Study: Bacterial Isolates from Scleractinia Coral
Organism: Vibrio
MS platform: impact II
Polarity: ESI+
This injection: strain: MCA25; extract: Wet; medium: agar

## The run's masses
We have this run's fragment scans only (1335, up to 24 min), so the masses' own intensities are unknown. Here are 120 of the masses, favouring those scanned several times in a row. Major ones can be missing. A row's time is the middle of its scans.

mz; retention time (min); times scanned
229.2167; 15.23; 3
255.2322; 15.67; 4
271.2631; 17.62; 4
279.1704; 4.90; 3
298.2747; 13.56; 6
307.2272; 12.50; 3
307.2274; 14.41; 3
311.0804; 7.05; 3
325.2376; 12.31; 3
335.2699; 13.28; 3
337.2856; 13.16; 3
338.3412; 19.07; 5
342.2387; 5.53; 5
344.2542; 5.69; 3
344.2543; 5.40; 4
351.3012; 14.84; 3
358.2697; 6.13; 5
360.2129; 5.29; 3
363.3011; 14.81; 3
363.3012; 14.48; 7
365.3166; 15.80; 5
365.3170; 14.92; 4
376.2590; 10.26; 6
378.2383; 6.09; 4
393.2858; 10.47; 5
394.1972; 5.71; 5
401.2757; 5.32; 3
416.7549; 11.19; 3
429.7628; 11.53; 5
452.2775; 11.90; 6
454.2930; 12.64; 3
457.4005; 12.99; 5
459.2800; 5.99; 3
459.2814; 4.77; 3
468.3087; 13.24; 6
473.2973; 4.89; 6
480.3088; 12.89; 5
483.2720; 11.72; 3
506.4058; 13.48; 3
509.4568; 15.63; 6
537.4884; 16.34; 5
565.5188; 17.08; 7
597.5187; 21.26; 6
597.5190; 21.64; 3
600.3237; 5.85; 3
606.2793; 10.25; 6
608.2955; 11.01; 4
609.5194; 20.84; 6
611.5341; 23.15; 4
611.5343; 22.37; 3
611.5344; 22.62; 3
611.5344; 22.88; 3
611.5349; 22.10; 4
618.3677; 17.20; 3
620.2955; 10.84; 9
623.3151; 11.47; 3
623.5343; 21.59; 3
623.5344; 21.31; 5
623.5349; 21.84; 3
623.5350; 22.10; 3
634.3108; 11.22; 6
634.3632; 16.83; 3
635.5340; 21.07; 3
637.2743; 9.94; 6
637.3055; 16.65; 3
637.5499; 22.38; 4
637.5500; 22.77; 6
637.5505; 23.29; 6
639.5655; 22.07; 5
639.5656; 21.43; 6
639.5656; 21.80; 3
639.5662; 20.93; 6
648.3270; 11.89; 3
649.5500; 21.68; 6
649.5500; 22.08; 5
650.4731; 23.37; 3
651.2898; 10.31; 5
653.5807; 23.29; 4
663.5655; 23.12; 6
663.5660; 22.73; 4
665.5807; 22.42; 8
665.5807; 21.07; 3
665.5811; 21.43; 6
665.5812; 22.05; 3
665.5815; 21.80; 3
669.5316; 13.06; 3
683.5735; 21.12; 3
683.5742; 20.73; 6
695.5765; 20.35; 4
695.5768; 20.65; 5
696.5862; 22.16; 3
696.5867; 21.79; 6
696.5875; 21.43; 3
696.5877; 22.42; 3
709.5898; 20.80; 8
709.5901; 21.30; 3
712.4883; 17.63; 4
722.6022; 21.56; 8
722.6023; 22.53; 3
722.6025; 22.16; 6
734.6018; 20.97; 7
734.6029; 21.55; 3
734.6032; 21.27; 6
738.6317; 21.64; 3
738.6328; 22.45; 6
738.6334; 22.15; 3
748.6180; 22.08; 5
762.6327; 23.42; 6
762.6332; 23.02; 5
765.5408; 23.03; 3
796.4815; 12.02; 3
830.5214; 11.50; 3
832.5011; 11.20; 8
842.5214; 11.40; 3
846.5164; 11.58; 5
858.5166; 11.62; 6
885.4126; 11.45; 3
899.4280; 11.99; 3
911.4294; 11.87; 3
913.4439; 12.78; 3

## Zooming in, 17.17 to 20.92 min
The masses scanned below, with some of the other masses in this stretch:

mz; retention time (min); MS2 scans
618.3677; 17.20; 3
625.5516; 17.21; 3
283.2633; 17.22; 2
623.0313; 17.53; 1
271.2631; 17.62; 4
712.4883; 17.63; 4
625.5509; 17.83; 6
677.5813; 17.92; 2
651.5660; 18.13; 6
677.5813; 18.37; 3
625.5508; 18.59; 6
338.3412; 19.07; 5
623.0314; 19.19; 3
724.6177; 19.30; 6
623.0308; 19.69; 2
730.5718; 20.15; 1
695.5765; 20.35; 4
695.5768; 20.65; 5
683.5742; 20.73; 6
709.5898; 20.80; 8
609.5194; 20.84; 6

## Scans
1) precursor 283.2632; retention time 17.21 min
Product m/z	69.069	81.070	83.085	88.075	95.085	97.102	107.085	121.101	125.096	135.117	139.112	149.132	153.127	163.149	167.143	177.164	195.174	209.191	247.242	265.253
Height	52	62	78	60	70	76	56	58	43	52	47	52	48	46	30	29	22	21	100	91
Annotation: Ion C18H35O2+, likely [M+H]+ of C18H34O2; structure open. Estimated probability 0.86. Likely class: Fatty Acyls.
Peak assignments:
- 265.253 = C18H33O+ (loss of H2O)
- 247.242 = C18H31+ (loss of 2 H2O)
- 209.191 = C14H25O+ (loss of C4H10O)
- 195.174 = C13H23O+ (loss of C5H12O)
- 167.143 = C11H19O+ (loss of C7H16O)
- 153.127 = C10H17O+ (loss of C8H18O)
- 149.132 = C11H17+
- 139.112 = C9H15O+ (loss of C9H20O)
- 135.117 = C10H15+
- 125.096 = C8H13O+ (loss of C10H22O)
- 121.101 = C9H13+
- 107.085 = C8H11+
- 97.102 = C7H13+ (loss of C11H22O2)
- 95.085 = C7H11+ (loss of C11H24O2)
- 83.085 = C6H11+
- 81.070 = C6H9+
- 69.069 = C5H9+

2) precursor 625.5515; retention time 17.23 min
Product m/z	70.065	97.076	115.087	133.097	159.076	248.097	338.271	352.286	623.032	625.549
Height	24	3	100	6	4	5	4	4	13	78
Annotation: Ion C37H73N2O5+, likely [M+H]+ of C37H72N2O5; structure open. Estimated probability 0.98.
Ranked candidates for C37H72N2O5 [M+H]+:
- CCCCCCCCCCCCCCCC(=O)OC(CCCCCCCCCCCCC)CC(=O)NC(CCCN)C(=O)O, p=20%
- CCCCCCCCCCCCCCCC(=O)OC(CCCCCCCC)CCCCCCC(=O)NC(CCCN)C(=O)O, p=5%
- not listed, p=75%
Peak assignments:
- 625.549 = precursor
- 352.286 = C21H38NO3+
- 133.097 = C5H13N2O2+
- 115.087 = C5H11N2O+
- 70.065 = C4H8N+

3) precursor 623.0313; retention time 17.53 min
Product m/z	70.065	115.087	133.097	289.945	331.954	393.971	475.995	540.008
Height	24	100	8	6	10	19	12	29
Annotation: Low-mass fragments fit 115.087 C5H11N2O+, 70.065 C4H8N+.

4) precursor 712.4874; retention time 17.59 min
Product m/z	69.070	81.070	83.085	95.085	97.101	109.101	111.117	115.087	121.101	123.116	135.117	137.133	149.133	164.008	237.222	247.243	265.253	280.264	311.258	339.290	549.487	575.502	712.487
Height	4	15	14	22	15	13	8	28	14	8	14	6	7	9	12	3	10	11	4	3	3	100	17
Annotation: Likely the lipid PE 32:1 (C37H72NO8P, [M+Na]+). This ion alone may not settle the call. Estimated probability 0.76.
Peak assignments:
- 712.487 = precursor
- 575.502 = C35H68NaO4+ (loss of C2H4NO4P)
- 280.264 = C18H34NO+
- 265.253 = C18H33O+
- 237.222 = C16H29O+
- 164.008 = C2H8NNaO4P+
- 149.133 = C11H17+
- 137.133 = C10H17+
- 135.117 = C10H15+
- 123.116 = C9H15+
- 121.101 = C9H13+
- 111.117 = C8H15+
- 109.101 = C8H13+
- 97.101 = C7H13+
- 95.085 = C7H11+
- 83.085 = C6H11+
- 81.070 = C6H9+
- 69.070 = C5H9+

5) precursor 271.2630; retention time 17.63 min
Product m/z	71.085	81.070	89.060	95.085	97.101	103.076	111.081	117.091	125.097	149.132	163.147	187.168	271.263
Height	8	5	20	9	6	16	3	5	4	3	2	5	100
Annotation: Ion C17H35O2+, likely [M+H]+ of C17H34O2; structure open. Estimated probability 0.97.
Ranked candidates for C17H34O2 [M+H]+:
- FA 17:0, CCCCCCCCCCCCCCCCC(=O)O, p=21%
- Ethyl pentadecanoate, CCCCCCCCCCCCCCC(=O)OCC, p=8%
- not listed, p=71%
Peak assignments:
- 271.263 = precursor
- 187.168 = C11H23O2+ (loss of C6H12)
- 149.132 = C11H17+
- 125.097 = C8H13O+
- 117.091 = C6H13O2+ (loss of C11H22)
- 111.081 = C7H11O+
- 103.076 = C5H11O2+ (loss of C12H24)
- 97.101 = C7H13+ (loss of C10H22O2)
- 95.085 = C7H11+
- 81.070 = C6H9+
- 71.085 = C5H11+

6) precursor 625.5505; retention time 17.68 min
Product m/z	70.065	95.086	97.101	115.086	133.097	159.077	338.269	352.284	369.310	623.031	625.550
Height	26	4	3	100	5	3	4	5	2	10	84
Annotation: Ion C37H73N2O5+, likely [M+H]+ of C37H72N2O5; structure open. Estimated probability 0.98. Likely class: Carboxylic acids and derivatives.
Ranked candidates for C37H72N2O5 [M+H]+:
- CCCCCCCCCCCCCCCC(=O)OC(CCCCCCCCCCCCC)CC(=O)NC(CCCN)C(=O)O, p=20%
- CCCCCCCCCCCCCCCC(=O)OC(CCCCCCCC)CCCCCCC(=O)NC(CCCN)C(=O)O, p=5%
- not listed, p=75%
Peak assignments:
- 625.550 = precursor
- 352.284 = C21H38NO3+
- 133.097 = C5H13N2O2+
- 115.086 = C5H11N2O+
- 70.065 = C4H8N+

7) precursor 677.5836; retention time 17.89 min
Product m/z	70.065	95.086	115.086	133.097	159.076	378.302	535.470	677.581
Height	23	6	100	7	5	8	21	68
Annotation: Ion C41H77N2O5+, likely [M+H]+ of C41H76N2O5; structure open. Estimated probability 0.89.
Ranked candidates for C41H76N2O5 [M+H]+:
- CCCCCCCCC=CCCCCCCCC(=O)OC(C=CCCCCCCCC)CCCCCCC(=O)NC(CCCN)C(=O)O, p=18%
- CCCCCC=CCC=CCCCCCCCC(=O)OC(CCCCCCCCC)CCCCCCCC(=O)NC(CCCN)C(=O)O, p=6%
- CCCCCC=CCC=CCCCCCCCCCC(=O)OC(CCCCCCCC)CCCCCCC(=O)NC(CCCN)C(=O)O, p=4%
- CCCCCCC=CCC=CCCCCCCCC(=O)OC(CCCCCCCC)CCCCCCCC(=O)NC(CCCN)C(=O)O, p=4%
- CCCCCCC=CCC=CCCCCCCCCCC(=O)OC(CCCCCCC)CCCCCCC(=O)NC(CCCN)C(=O)O, p=4%
- not listed, p=64%
Peak assignments:
- 677.581 = precursor
- 535.470 = C34H63O4+ (loss of C7H14N2O)
- 378.302 = C23H40NO3+
- 159.076 = C6H11N2O3+
- 133.097 = C5H13N2O2+
- 115.086 = C5H11N2O+
- 95.086 = C7H11+
- 70.065 = C4H8N+

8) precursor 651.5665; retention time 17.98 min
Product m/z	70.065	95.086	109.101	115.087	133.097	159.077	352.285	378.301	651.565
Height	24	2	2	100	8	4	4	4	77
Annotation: [M+H]+ of C39H74N2O5; a weak lead is CCCCCCCCC=CCCCCCCCCCCCC(=O)OC(CCCCC)CCCCCC(=O)NC(CCCN)C(=O)O or something close to it. Estimated probability 0.53.
Peak assignments:
- 651.565 = precursor
- 133.097 = C5H13N2O2+
- 115.087 = C5H11N2O+
- 70.065 = C4H8N+

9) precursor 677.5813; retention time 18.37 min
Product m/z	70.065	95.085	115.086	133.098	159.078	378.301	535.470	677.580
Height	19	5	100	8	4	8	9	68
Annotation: Ion C41H77N2O5+, likely [M+H]+ of C41H76N2O5; structure open. Estimated probability 0.89.
Ranked candidates for C41H76N2O5 [M+H]+:
- CCCCCCCCC=CCCCCCCCC(=O)OC(C=CCCCCCCCC)CCCCCCC(=O)NC(CCCN)C(=O)O, p=18%
- CCCCCC=CCC=CCCCCCCCC(=O)OC(CCCCCCCCC)CCCCCCCC(=O)NC(CCCN)C(=O)O, p=6%
- CCCCCC=CCC=CCCCCCCCCCC(=O)OC(CCCCCCCC)CCCCCCC(=O)NC(CCCN)C(=O)O, p=4%
- CCCCCCC=CCC=CCCCCCCCC(=O)OC(CCCCCCCC)CCCCCCCC(=O)NC(CCCN)C(=O)O, p=4%
- CCCCCCC=CCC=CCCCCCCCCCC(=O)OC(CCCCCCC)CCCCCCC(=O)NC(CCCN)C(=O)O, p=4%
- not listed, p=64%
Peak assignments:
- 677.580 = precursor
- 535.470 = C34H63O4+ (loss of C7H14N2O)
- 378.301 = C23H40NO3+
- 133.098 = C5H13N2O2+
- 115.086 = C5H11N2O+
- 95.085 = C7H11+
- 70.065 = C4H8N+

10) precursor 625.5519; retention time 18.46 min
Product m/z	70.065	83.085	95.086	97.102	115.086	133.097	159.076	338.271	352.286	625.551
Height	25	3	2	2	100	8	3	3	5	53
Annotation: Ion C37H73N2O5+, likely [M+H]+ of C37H72N2O5; structure open. Estimated probability 0.96. Likely class: Carboxylic acids and derivatives.
Ranked candidates for C37H72N2O5 [M+H]+:
- CCCCCCCCCCCCCCCC(=O)OC(CCCCCCCCCCCCC)CC(=O)NC(CCCN)C(=O)O, p=20%
- CCCCCCCCCCCCCCCC(=O)OC(CCCCCCCC)CCCCCCC(=O)NC(CCCN)C(=O)O, p=5%
- not listed, p=75%
Peak assignments:
- 625.551 = precursor
- 352.286 = C21H38NO3+
- 133.097 = C5H13N2O2+
- 115.086 = C5H11N2O+
- 70.065 = C4H8N+

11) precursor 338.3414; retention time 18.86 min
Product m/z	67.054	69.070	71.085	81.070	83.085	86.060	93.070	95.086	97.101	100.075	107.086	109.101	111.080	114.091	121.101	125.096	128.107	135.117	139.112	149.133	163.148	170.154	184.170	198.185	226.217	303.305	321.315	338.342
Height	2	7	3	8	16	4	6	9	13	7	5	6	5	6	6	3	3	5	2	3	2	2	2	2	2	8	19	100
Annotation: Ion C22H44NO+, likely [M+H]+ of C22H43NO; structure open. Estimated probability 0.94.
Peak assignments:
- 338.342 = precursor
- 321.315 = C22H41O+ (loss of NH3)
- 303.305 = C22H39+ (loss of H2O + NH3)
- 226.217 = C14H28NO+ (loss of C8H16)
- 198.185 = C12H24NO+ (loss of C10H20)
- 184.170 = C11H22NO+ (loss of C11H22)
- 170.154 = C10H20NO+ (loss of C12H24)
- 163.148 = C12H19+
- 149.133 = C11H17+
- 139.112 = C9H15O+ (loss of C13H29N)
- 135.117 = C10H15+
- 128.107 = C7H14NO+
- 125.096 = C8H13O+
- 121.101 = C9H13+
- 114.091 = C6H12NO+
- 111.080 = C7H11O+
- 109.101 = C8H13+
- 107.086 = C8H11+
- 100.075 = C5H10NO+
- 97.101 = C7H13+
- 95.086 = C7H11+
- 93.070 = C7H9+
- 86.060 = C4H8NO+
- 83.085 = C6H11+
- 81.070 = C6H9+
- 71.085 = C5H11+
- 69.070 = C5H9+
- 67.054 = C5H7+

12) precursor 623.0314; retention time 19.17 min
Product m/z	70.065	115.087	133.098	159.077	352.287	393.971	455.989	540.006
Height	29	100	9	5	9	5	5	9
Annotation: Low-mass fragments fit 115.087 C5H11N2O+, 70.065 C4H8N+.

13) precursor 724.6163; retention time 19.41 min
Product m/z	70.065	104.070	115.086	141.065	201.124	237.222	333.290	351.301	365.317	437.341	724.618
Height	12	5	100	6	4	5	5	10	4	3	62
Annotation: Low-mass fragments fit 141.065 C6H9N2O2+, 115.086 C5H11N2O+, 70.065 C4H8N+.

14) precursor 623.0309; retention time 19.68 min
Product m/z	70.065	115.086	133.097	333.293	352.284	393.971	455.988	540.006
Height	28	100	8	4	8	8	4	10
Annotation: Low-mass fragments fit 133.097 C5H13N2O2+, 115.086 C5H11N2O+, 70.065 C4H8N+.

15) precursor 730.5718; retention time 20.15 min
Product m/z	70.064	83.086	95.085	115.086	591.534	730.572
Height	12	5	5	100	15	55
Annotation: Tentative composition C47H76N3OS+. Estimated probability 0.51.
Peak assignments:
- 730.572 = precursor
- 115.086 = C5H11N2O+
- 95.085 = C7H11+
- 83.086 = C6H11+
- 70.064 = C4H8N+

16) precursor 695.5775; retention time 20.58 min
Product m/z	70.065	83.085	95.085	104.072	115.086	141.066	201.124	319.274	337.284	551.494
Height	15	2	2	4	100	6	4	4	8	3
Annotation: Low-mass fragments fit 141.066 C6H9N2O2+, 115.086 C5H11N2O+, 70.065 C4H8N+.

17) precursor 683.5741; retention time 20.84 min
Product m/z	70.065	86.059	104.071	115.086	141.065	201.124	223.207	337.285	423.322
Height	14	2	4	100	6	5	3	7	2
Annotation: Low-mass fragments fit 141.065 C6H9N2O2+, 115.086 C5H11N2O+, 70.065 C4H8N+.

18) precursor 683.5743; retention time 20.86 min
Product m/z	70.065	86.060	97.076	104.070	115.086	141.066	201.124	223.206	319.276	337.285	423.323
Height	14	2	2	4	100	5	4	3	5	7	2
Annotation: Low-mass fragments fit 115.086 C5H11N2O+, 70.065 C4H8N+.

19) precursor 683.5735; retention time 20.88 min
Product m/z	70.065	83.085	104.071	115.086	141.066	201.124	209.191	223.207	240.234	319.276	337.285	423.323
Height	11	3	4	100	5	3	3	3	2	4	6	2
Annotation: Low-mass fragments fit 115.086 C5H11N2O+, 70.065 C4H8N+.

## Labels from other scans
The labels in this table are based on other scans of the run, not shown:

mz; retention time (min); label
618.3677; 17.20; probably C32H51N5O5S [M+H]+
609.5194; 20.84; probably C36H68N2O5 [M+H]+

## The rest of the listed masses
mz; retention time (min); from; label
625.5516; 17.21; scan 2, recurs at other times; probably C37H72N2O5 [M+H]+ (perhaps background, or a peak's tail)
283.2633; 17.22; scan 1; probably C18H34O2 [M+H]+
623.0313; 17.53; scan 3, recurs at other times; not assigned (perhaps background, or a peak's tail)
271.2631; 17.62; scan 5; probably C17H34O2 [M+H]+
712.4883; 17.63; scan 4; likely PE 32:1, C37H72NO8P [M+Na]+
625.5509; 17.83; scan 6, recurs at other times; probably C37H72N2O5 [M+H]+ (perhaps background, or a peak's tail)
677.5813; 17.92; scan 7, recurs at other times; probably C41H76N2O5 [M+H]+ (perhaps background, or a peak's tail)
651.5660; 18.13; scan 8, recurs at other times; tentatively CCCCCCCCC=CCCCCCCCCCCCC(=O)OC(CCCCC)CCCCCC(=O)NC(CCCN)C(=O)O or an isomer, C39H74N2O5 [M+H]+ (perhaps background, or a peak's tail)
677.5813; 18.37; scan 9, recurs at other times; probably C41H76N2O5 [M+H]+ (perhaps background, or a peak's tail)
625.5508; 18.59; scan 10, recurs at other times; probably C37H72N2O5 [M+H]+ (perhaps background, or a peak's tail)
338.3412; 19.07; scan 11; probably C22H43NO [M+H]+
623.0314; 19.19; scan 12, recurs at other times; not assigned (perhaps background, or a peak's tail)
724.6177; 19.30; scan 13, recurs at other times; not assigned (perhaps background, or a peak's tail)
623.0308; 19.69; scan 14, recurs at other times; not assigned (perhaps background, or a peak's tail)
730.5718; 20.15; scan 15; tentatively C47H76N3OS+
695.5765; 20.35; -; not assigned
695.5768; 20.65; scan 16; not assigned
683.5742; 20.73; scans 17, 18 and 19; not assigned
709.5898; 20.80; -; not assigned